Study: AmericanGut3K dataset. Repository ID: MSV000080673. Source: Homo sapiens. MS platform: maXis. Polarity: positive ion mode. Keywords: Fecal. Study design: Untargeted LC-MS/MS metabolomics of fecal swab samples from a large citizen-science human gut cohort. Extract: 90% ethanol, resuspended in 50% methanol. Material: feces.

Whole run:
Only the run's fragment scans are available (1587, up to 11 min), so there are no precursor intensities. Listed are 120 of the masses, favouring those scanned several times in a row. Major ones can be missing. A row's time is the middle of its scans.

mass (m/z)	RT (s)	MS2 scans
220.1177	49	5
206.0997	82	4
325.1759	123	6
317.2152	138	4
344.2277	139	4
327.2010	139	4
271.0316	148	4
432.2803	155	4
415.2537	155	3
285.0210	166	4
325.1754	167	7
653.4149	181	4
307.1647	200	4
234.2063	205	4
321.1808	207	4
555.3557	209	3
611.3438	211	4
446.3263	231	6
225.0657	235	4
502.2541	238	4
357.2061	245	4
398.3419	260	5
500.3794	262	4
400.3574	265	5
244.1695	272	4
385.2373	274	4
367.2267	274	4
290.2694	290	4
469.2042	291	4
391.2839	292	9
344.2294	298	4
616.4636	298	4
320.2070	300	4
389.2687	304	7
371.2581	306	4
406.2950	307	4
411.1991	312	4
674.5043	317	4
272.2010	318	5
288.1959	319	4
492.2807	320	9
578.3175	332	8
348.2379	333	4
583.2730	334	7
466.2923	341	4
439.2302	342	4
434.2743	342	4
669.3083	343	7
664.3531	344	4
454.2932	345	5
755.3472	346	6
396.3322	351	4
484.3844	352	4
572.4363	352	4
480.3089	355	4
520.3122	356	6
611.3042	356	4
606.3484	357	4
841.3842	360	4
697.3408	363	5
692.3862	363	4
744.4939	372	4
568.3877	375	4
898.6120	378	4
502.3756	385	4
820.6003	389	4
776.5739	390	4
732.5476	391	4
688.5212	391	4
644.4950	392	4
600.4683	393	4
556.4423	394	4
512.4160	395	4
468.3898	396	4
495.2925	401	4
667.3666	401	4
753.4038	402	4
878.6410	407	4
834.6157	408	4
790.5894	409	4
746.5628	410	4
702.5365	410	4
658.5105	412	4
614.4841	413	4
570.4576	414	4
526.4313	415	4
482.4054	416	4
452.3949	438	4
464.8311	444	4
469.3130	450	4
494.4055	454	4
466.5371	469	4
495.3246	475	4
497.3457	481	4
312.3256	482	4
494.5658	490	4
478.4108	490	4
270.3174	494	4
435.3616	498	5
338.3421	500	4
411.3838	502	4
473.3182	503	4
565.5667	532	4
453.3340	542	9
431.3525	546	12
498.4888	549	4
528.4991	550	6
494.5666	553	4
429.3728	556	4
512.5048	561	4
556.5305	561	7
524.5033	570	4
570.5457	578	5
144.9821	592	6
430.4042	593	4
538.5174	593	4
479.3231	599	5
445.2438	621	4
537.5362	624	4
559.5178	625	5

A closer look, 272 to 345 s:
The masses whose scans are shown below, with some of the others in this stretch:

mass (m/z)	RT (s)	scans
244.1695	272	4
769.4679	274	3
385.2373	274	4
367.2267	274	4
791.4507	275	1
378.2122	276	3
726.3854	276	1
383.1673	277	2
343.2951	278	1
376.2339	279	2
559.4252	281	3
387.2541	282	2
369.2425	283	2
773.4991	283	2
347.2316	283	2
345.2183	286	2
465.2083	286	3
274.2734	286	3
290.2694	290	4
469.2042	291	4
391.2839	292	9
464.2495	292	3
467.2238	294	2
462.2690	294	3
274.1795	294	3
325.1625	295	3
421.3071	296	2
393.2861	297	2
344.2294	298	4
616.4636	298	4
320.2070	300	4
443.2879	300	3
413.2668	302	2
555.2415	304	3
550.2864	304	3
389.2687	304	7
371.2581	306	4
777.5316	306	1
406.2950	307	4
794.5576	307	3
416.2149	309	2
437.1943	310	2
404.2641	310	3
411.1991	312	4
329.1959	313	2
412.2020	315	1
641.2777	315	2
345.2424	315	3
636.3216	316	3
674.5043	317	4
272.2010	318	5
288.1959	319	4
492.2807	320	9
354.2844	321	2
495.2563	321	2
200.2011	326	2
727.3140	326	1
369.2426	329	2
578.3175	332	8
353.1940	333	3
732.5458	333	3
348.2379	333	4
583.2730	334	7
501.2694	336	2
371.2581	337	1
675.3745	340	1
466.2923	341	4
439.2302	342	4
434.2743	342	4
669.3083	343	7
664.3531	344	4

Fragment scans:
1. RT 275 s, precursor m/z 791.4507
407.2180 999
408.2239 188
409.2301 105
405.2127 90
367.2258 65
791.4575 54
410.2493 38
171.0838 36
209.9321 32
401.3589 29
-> Ion formula C48H64NaO8+; adduct and structure open. A better scan would help confirm this.
Assigned peaks: m/z 407.2180 C24H32NaO4+

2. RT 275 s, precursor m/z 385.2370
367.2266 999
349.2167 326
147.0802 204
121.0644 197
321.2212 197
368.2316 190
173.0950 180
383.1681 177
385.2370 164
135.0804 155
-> Ion formula C24H33O4+; adduct and structure open.
Assigned peaks: m/z 385.2370 C24H33O4+ precursor; m/z 367.2266 C24H31O3+ (H2O lost); m/z 349.2167 C24H29O2+ (2 H2O lost); m/z 321.2212 C23H29O+ (CH2O2 + H2O lost); m/z 173.0950 C12H13O+; m/z 147.0802 C10H11O+; m/z 135.0804 C9H11O+; m/z 121.0644 C8H9O+

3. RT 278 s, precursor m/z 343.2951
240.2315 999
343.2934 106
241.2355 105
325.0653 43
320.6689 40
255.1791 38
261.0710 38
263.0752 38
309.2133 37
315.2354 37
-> Ion formula C19H39N2O3+; adduct and structure open.
Assigned peaks: m/z 343.2934 C19H39N2O3+ precursor; m/z 240.2315 C15H30NO+ (C4H9NO2 lost)

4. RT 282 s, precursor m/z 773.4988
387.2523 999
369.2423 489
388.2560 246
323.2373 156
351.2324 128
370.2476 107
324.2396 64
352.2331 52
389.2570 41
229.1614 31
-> Ion formula C48H69O8+; adduct and structure open.
Assigned peaks: m/z 387.2523 C24H35O4+; m/z 369.2423 C24H33O3+; m/z 351.2324 C24H31O2+; m/z 323.2373 C23H31O+

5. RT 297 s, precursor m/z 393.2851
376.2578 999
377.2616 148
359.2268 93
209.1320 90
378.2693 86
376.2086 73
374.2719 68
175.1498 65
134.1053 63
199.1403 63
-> Ion formula probably C21H37N4O3+. A better scan would help confirm this.
Assigned peaks: m/z 376.2578 C21H34N3O3+ (NH3 lost); m/z 209.1320 C16H17+

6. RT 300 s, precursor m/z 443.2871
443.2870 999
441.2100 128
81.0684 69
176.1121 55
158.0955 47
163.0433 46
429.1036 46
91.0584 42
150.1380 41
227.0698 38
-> Ion formula probably C24H40N2NaO4+. This ion alone may not settle the call.

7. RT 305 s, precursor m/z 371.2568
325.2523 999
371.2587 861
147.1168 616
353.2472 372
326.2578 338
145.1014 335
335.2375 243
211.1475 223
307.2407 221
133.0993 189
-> Ion formula C24H35O3+; adduct and structure open. Possibly formed in the source.
Assigned peaks: m/z 371.2587 C24H35O3+ precursor; m/z 353.2472 C24H33O2+ (H2O lost); m/z 335.2375 C24H31O+ (2 H2O lost); m/z 325.2523 C23H33O+ (CH2O2 lost); m/z 307.2407 C23H31+ (CH2O2 + H2O lost); m/z 211.1475 C16H19+ (C8H16O3 lost); m/z 147.1168 C11H15+; m/z 145.1014 C11H13+

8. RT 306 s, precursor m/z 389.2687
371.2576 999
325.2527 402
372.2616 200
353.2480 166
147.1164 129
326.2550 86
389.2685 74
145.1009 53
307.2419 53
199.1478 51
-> Ion formula C24H37O4+; adduct and structure open.
Assigned peaks: m/z 389.2685 C24H37O4+ precursor; m/z 371.2576 C24H35O3+ (H2O lost); m/z 353.2480 C24H33O2+ (2 H2O lost); m/z 325.2527 C23H33O+ (CH2O2 + H2O lost); m/z 307.2419 C23H31+; m/z 199.1478 C15H19+ (C9H18O4 lost); m/z 147.1164 C11H15+; m/z 145.1009 C11H13+

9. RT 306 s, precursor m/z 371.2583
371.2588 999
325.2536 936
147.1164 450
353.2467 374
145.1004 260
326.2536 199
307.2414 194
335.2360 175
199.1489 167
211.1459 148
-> Ion formula C24H35O3+; adduct and structure open. Likely class: Steroids and steroid derivatives. Possibly formed in the source.
Assigned peaks: m/z 371.2588 C24H35O3+ precursor; m/z 353.2467 C24H33O2+ (H2O lost); m/z 335.2360 C24H31O+ (2 H2O lost); m/z 325.2536 C23H33O+ (CH2O2 lost); m/z 307.2414 C23H31+ (CH2O2 + H2O lost); m/z 199.1489 C15H19+ (C9H16O3 lost); m/z 147.1164 C11H15+; m/z 145.1004 C11H13+

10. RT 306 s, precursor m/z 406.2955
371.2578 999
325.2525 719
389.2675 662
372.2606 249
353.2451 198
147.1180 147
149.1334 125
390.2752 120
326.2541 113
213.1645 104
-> Ion formula C24H40NO4+; adduct and structure open. Likely class: Steroids and steroid derivatives.
Assigned peaks: m/z 390.2752 C24H38O4+•; m/z 389.2675 C24H37O4+ (NH3 lost); m/z 371.2578 C24H35O3+ (H2O + NH3 lost); m/z 353.2451 C24H33O2+ (2 H2O + NH3 lost); m/z 325.2525 C23H33O+; m/z 213.1645 C16H21+ (C8H19NO4 lost)

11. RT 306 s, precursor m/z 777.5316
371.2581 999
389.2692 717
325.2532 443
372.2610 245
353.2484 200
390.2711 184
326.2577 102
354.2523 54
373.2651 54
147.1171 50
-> Ion formula C48H73O8+; adduct and structure open.
Assigned peaks: m/z 389.2692 C24H37O4+; m/z 371.2581 C24H35O3+; m/z 353.2484 C24H33O2+; m/z 325.2532 C23H33O+; m/z 147.1171 C11H15+

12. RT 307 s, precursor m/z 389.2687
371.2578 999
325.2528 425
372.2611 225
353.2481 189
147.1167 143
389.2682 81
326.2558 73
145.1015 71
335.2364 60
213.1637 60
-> Ion formula C24H37O4+; adduct and structure open. Likely class: Steroids and steroid derivatives.
Assigned peaks: m/z 389.2682 C24H37O4+ precursor; m/z 371.2578 C24H35O3+ (H2O lost); m/z 353.2481 C24H33O2+ (2 H2O lost); m/z 335.2364 C24H31O+ (3 H2O lost); m/z 325.2528 C23H33O+ (CH2O2 + H2O lost); m/z 213.1637 C16H21+ (C8H16O4 lost); m/z 147.1167 C11H15+; m/z 145.1015 C11H13+

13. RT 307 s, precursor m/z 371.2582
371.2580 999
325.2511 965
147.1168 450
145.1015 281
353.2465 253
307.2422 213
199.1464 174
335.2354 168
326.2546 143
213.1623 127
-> Ion formula C24H35O3+; adduct and structure open. Possibly formed in the source.
Assigned peaks: m/z 371.2580 C24H35O3+ precursor; m/z 353.2465 C24H33O2+ (H2O lost); m/z 335.2354 C24H31O+ (2 H2O lost); m/z 325.2511 C23H33O+ (CH2O2 lost); m/z 307.2422 C23H31+ (CH2O2 + H2O lost); m/z 213.1623 C16H21+ (C8H14O3 lost); m/z 147.1168 C11H15+; m/z 145.1015 C11H13+

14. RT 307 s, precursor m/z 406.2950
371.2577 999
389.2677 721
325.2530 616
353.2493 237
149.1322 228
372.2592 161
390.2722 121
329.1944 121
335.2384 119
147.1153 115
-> C24H40NO4+; most likely C24H36O4 as [M+NH4]+. No structure assigned.
Chance of each structure for C24H36O4 [M+NH4]+: 3,12-Diketocholanic acid, CC(CCC(=O)O)C1CCC2C3CCC4CC(=O)CCC4(C)C3CC(=O)C12C: 0.40; 3,7-Diketocholanic acid, CC(CCC(=O)O)C1CCC2C3C(=O)CC4CC(=O)CCC4(C)C3CCC12C: 0.03; not listed: 0.57
Assigned peaks: m/z 389.2677 C24H37O4+ (NH3 lost); m/z 371.2577 C24H35O3+ (H2O + NH3 lost); m/z 335.2384 C24H31O+; m/z 325.2530 C23H33O+; m/z 149.1322 C11H17+

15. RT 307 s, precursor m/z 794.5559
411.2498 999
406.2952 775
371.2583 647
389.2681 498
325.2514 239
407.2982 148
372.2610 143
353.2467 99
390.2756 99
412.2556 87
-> Comes out with scan 14, and the two masses fit one molecule, C24H36O4, as [M+NH4]+ there and [2M+NH4]+ here. The ion is then C48H76NO8+.
Assigned peaks: m/z 411.2498 C26H35O4+; m/z 406.2952 C24H40NO4+; m/z 389.2681 C24H37O4+; m/z 371.2583 C24H35O3+; m/z 353.2467 C24H33O2+; m/z 325.2514 C23H33O+

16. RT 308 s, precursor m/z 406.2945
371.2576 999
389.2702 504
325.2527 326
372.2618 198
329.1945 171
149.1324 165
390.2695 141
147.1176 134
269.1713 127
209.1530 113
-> C24H40NO4+; most likely C24H36O4 as [M+NH4]+. No structure assigned.
Chance of each structure for C24H36O4 [M+NH4]+: 3,12-Diketocholanic acid, CC(CCC(=O)O)C1CCC2C3CCC4CC(=O)CCC4(C)C3CC(=O)C12C: 0.40; 3,7-Diketocholanic acid, CC(CCC(=O)O)C1CCC2C3C(=O)CC4CC(=O)CCC4(C)C3CCC12C: 0.03; not listed: 0.57
Assigned peaks: m/z 389.2702 C24H37O4+ (NH3 lost); m/z 371.2576 C24H35O3+ (H2O + NH3 lost); m/z 325.2527 C23H33O+; m/z 209.1530 C13H21O2+ (C11H19NO2 lost); m/z 149.1324 C11H17+

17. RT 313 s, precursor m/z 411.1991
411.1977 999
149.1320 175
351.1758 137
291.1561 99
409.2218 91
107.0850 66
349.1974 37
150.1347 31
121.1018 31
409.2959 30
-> C19H32NaO8+; most likely C19H32O8 as [M+Na]+. No structure assigned. Likely class: Carboxylic acids and derivatives.
Assigned peaks: m/z 411.1977 C19H32NaO8+ precursor; m/z 351.1758 C17H28NaO6+ (C2H4O2 lost); m/z 349.1974 C18H30NaO5+ (CH2O3 lost); m/z 291.1561 C15H24NaO4+ (C4H8O4 lost); m/z 149.1320 C11H17+; m/z 121.1018 C9H13+; m/z 107.0850 C8H11+

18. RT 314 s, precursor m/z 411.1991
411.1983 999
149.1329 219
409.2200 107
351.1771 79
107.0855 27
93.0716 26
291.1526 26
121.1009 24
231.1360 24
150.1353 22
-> C19H32NaO8+; most likely C19H32O8 as [M+Na]+. No structure assigned. Likely class: Carboxylic acids and derivatives.
Assigned peaks: m/z 411.1983 C19H32NaO8+ precursor; m/z 351.1771 C17H28NaO6+ (C2H4O2 lost); m/z 231.1360 C13H20NaO2+ (C6H12O6 lost); m/z 149.1329 C11H17+; m/z 121.1009 C9H13+; m/z 107.0855 C8H11+

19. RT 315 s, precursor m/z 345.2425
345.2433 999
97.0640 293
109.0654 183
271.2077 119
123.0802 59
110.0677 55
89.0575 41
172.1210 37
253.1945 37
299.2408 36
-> Ion formula C22H33O3+; adduct and structure open.
Assigned peaks: m/z 345.2433 C22H33O3+ precursor; m/z 253.1945 C19H25+ (C3H8O3 lost); m/z 123.0802 C8H11O+; m/z 109.0654 C7H9O+; m/z 97.0640 C6H9O+

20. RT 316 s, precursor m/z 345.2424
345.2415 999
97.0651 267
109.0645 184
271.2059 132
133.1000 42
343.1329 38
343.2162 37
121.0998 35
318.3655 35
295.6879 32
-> Ion formula C22H33O3+; adduct and structure open.
Chance of each structure for C22H32O3 [M+H]+: Testosterone propionate, CCC(=O)OC1CCC2C3CCC4=CC(=O)CCC4(C)C3CCC12C: 0.25; 3-oxo-23,24-bisnor-4-cholenoate, CC(C(=O)O)C1CCC2C3CCC4=CC(=O)CCC4(C)C3CCC12C: 0.09; CC12CCC(=O)C=C1CCC1C2CCC2(C)C(C(=CO)CO)CCC12: 0.03; not listed: 0.63
Assigned peaks: m/z 345.2415 C22H33O3+ precursor; m/z 271.2059 C19H27O+ (C3H6O2 lost); m/z 133.1000 C10H13+; m/z 109.0645 C7H9O+; m/z 97.0651 C6H9O+

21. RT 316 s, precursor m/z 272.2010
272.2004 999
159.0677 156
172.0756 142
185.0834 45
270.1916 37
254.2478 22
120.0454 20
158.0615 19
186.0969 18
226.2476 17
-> C18H26NO+; most likely C18H25NO as [M+H]+. No structure assigned.
Chance of each structure for C18H25NO [M+H]+: 2-Nonylquinolin-4(1h)-One, CCCCCCCCCc1cc(=O)c2ccccc2[nH]1: 0.27; 3-methyl-2-octyl-1H-quinolin-4-one, CCCCCCCCc1[nH]c2ccccc2c(=O)c1C: 0.04; not listed: 0.69
Assigned peaks: m/z 272.2004 C18H26NO+ precursor; m/z 172.0756 C11H10NO+ (C7H16 lost); m/z 159.0677 C10H9NO+•

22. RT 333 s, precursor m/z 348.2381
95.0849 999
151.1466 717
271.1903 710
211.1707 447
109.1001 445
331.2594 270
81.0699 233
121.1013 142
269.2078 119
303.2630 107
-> C17H34NO6+; most likely C17H30O6 as [M+NH4]+. No structure assigned.
Chance of each structure for C17H30O6 [M+NH4]+: (3,7-diacetyloxy-2,8-dimethylnonan-5-yl) acetate, CC(=O)OC(CC(OC(C)=O)C(C)C)CC(OC(C)=O)C(C)C: 0.13; CCCCCCCCC(OC(C)=O)C(COC(C)=O)OC(C)=O (in silico): 0.11; not listed: 0.76
Assigned peaks: m/z 271.1903 C15H27O4+ (C2H7NO2 lost); m/z 121.1013 C9H13+; m/z 109.1001 C8H13+; m/z 95.0849 C7H11+; m/z 81.0699 C6H9+

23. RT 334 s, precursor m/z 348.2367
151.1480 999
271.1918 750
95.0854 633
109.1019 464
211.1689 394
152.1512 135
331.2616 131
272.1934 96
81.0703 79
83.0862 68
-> C17H34NO6+; most likely C17H30O6 as [M+NH4]+. No structure assigned.
Chance of each structure for C17H30O6 [M+NH4]+: (3,7-diacetyloxy-2,8-dimethylnonan-5-yl) acetate, CC(=O)OC(CC(OC(C)=O)C(C)C)CC(OC(C)=O)C(C)C: 0.13; CCCCCCCCC(OC(C)=O)C(COC(C)=O)OC(C)=O (in silico): 0.11; not listed: 0.76
Assigned peaks: m/z 211.1689 C13H23O2+ (C4H11NO4 lost); m/z 151.1480 C11H19+ (C6H15NO6 lost); m/z 109.1019 C8H13+; m/z 95.0854 C7H11+; m/z 83.0862 C6H11+; m/z 81.0703 C6H9+

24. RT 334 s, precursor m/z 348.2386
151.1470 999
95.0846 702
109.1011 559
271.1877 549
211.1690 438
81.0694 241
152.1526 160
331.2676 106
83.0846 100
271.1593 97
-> C17H34NO6+; most likely C17H30O6 as [M+NH4]+. No structure assigned.
Chance of each structure for C17H30O6 [M+NH4]+: (3,7-diacetyloxy-2,8-dimethylnonan-5-yl) acetate, CC(=O)OC(CC(OC(C)=O)C(C)C)CC(OC(C)=O)C(C)C: 0.13; CCCCCCCCC(OC(C)=O)C(COC(C)=O)OC(C)=O (in silico): 0.11; not listed: 0.76
Assigned peaks: m/z 211.1690 C13H23O2+ (C4H11NO4 lost); m/z 151.1470 C11H19+ (C6H15NO6 lost); m/z 109.1011 C8H13+; m/z 95.0846 C7H11+; m/z 83.0846 C6H11+; m/z 81.0694 C6H9+

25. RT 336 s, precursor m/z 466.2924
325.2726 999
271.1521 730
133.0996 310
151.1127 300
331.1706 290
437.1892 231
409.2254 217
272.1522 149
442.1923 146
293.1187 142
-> lysophosphatidylethanolamine; LPE 17:1; C22H44NO7P; [M+H]+.
Assigned peaks: m/z 325.2726 C20H37O3+ (C2H8NO4P lost)

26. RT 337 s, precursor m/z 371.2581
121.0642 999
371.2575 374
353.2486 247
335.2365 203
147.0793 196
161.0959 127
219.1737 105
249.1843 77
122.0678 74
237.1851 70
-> Ion formula C24H35O3+; adduct and structure open.
Assigned peaks: m/z 371.2575 C24H35O3+ precursor; m/z 353.2486 C24H33O2+ (H2O lost); m/z 335.2365 C24H31O+ (2 H2O lost); m/z 249.1843 C16H25O2+ (C8H10O lost); m/z 237.1851 C15H25O2+ (C9H10O lost); m/z 219.1737 C15H23O+ (C9H12O2 lost); m/z 161.0959 C11H13O+; m/z 147.0793 C10H11O+; m/z 121.0642 C8H9O+

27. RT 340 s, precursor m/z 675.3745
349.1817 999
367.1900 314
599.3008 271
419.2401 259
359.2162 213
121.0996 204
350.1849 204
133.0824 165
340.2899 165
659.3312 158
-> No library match. No formula scored well.

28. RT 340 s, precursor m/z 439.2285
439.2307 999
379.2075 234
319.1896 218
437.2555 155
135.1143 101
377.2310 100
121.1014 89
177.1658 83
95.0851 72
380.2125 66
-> C21H36NaO8+; most likely C21H36O8 as [M+Na]+. No structure assigned. Likely class: Carboxylic acids and derivatives.
Assigned peaks: m/z 439.2307 C21H36NaO8+ precursor; m/z 379.2075 C19H32NaO6+ (C2H4O2 lost); m/z 377.2310 C20H34NaO5+ (CH2O3 lost); m/z 319.1896 C19H27O4+; m/z 121.1014 C9H13+; m/z 95.0851 C7H11+

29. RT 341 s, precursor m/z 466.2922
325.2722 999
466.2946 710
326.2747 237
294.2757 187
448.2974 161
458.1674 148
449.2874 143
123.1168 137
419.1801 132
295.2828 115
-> [M+H]+ of LPE 17:1, C22H44NO7P (rule-based lipid annotation).
Assigned peaks: m/z 466.2946 C22H45NO7P+ precursor; m/z 325.2722 C20H37O3+ (C2H8NO4P lost); m/z 123.1168 C9H15+

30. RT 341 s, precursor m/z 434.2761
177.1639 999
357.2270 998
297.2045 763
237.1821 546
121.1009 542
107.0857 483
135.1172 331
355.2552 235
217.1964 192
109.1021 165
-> Comes out with scan 28, and together they fit one molecule, C21H36O8, as [M+Na]+ there and [M+NH4]+ here. So this ion is probably C21H40NO8+.
Chance of each structure for C21H36O8 [M+NH4]+: [7-acetyloxy-4,4-bis(3-acetyloxypropyl)heptyl] acetate, CC(=O)OCCCC(CCCOC(C)=O)(CCCOC(C)=O)CCCOC(C)=O: 0.07; [(2S,3S,4R)-2,3,4-triacetyloxytridecyl] acetate, CCCCCCCCCC(OC(C)=O)C(OC(C)=O)C(COC(C)=O)OC(C)=O: 0.05; not listed: 0.88
Assigned peaks: m/z 357.2270 C19H33O6+ (C2H7NO2 lost); m/z 297.2045 C17H29O4+ (C4H11NO4 lost); m/z 177.1639 C13H21+; m/z 135.1172 C10H15+; m/z 121.1009 C9H13+; m/z 107.0857 C8H11+

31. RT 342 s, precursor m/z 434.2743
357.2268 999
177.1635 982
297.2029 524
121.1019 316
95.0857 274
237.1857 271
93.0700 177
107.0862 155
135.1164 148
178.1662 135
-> Appears at about the same time as scan 28, and the two masses fit one molecule, C21H36O8, as [M+Na]+ there and [M+NH4]+ here. That would make the ion C21H40NO8+.
Chance of each structure for C21H36O8 [M+NH4]+: [7-acetyloxy-4,4-bis(3-acetyloxypropyl)heptyl] acetate, CC(=O)OCCCC(CCCOC(C)=O)(CCCOC(C)=O)CCCOC(C)=O: 0.08; [(2S,3S,4R)-2,3,4-triacetyloxytridecyl] acetate, CCCCCCCCCC(OC(C)=O)C(OC(C)=O)C(COC(C)=O)OC(C)=O: 0.05; not listed: 0.87
Assigned peaks: m/z 357.2268 C19H33O6+ (C2H7NO2 lost); m/z 237.1857 C15H25O2+ (C6H15NO6 lost); m/z 177.1635 C13H21+; m/z 135.1164 C10H15+; m/z 121.1019 C9H13+; m/z 107.0862 C8H11+; m/z 95.0857 C7H11+; m/z 93.0700 C7H9+

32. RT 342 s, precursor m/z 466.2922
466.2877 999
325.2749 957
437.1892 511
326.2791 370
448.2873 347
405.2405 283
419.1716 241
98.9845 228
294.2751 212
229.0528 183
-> Fragments are those of a lysophosphatidylethanolamine. Mass fits LPE 17:1, C22H44NO7P, as [M+H]+.
Assigned peaks: m/z 466.2877 C22H45NO7P+ precursor; m/z 405.2405 C20H38O6P+ (C2H7NO lost); m/z 325.2749 C20H37O3+ (C2H8NO4P lost); m/z 98.9845 H4O4P+

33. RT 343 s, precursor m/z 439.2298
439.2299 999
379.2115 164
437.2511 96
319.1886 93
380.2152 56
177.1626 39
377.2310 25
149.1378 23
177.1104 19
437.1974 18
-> C21H36NaO8+; most likely C21H36O8 as [M+Na]+. No structure assigned.
Assigned peaks: m/z 439.2299 C21H36NaO8+ precursor; m/z 379.2115 C21H31O6+; m/z 377.2310 C20H34NaO5+ (CH2O3 lost); m/z 177.1626 C13H21+

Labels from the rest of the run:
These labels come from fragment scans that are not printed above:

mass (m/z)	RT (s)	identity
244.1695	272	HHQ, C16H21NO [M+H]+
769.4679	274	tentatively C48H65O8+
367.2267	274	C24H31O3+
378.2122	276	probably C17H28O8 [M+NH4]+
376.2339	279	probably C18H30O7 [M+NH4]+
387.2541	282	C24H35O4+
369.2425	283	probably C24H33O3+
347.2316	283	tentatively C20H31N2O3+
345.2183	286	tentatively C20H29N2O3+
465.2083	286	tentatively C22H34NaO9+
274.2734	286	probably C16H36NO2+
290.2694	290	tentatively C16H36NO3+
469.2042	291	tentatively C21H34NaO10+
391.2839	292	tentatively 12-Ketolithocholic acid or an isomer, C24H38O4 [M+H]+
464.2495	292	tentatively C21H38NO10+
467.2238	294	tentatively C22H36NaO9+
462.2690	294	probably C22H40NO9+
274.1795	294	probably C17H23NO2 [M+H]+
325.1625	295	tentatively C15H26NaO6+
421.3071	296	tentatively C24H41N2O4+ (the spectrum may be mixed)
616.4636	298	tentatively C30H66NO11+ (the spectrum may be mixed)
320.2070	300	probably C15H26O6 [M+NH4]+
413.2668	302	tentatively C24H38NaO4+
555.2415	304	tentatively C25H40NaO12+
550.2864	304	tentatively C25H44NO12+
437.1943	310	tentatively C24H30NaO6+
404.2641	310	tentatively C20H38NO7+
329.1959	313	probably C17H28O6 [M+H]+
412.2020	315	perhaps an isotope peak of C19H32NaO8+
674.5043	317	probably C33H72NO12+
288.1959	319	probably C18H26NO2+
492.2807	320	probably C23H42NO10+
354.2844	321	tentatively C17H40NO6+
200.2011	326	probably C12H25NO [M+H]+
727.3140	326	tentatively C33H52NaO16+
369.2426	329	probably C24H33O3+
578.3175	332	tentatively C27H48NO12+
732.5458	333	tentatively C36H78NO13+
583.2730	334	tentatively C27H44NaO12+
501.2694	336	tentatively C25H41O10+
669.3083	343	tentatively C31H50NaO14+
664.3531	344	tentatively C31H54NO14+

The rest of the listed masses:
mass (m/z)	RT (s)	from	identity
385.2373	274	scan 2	C24H33O4+
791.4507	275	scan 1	probably C48H64NaO8+
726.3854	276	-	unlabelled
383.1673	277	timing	probably [M+Na]+ of the molecule that gives 378.2122 (C17H28O8)
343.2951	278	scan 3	C19H39N2O3+
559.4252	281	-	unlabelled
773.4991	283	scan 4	C48H69O8+
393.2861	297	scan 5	tentatively C21H37N4O3+
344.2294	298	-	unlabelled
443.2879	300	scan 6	tentatively C24H40N2NaO4+
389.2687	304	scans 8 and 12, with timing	probably [M+H]+ of the molecule that gives 406.2950 (C24H36O4)
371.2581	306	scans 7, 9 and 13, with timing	probably [M+H-H2O]+ of the molecule that gives 406.2950 (C24H36O4)
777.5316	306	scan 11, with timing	probably [2M+H]+ of the molecule that gives 406.2950 (C24H36O4)
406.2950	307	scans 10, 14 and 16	probably C24H36O4 [M+NH4]+
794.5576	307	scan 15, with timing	probably [2M+NH4]+ of the molecule that gives 406.2950 (C24H36O4)
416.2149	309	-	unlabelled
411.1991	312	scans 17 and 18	probably C19H32O8 [M+Na]+
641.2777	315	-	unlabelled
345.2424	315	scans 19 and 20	C22H33O3+
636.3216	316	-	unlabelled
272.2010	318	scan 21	probably C18H25NO [M+H]+
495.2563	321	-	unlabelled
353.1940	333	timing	probably [M+Na]+ of the molecule that gives 348.2379 (C17H30O6)
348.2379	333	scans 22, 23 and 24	probably C17H30O6 [M+NH4]+
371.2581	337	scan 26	C24H35O3+
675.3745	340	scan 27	unlabelled
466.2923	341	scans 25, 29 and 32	LPE 17:1, C22H44NO7P [M+H]+
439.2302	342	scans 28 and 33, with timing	probably [M+Na]+ of the molecule that gives 434.2743 (C21H36O8)
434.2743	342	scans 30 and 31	probably C21H36O8 [M+NH4]+

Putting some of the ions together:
- At 276 s, 2 masses probably come from one molecule, C17H28O8: 378.2122 [M+NH4]+ and 383.1673 [M+Na]+.
- At 307 s, 5 masses probably come from one molecule, C24H36O4: 406.2950 [M+NH4]+, 389.2687 [M+H]+, 371.2581 [M+H-H2O]+, 777.5316 [2M+H]+ and 794.5576 [2M+NH4]+.
- At 333 s, 2 masses probably come from one molecule, C17H30O6: 348.2379 [M+NH4]+ and 353.1940 [M+Na]+.
- At 342 s, 2 masses probably come from one molecule, C21H36O8: 434.2743 [M+NH4]+ and 439.2302 [M+Na]+.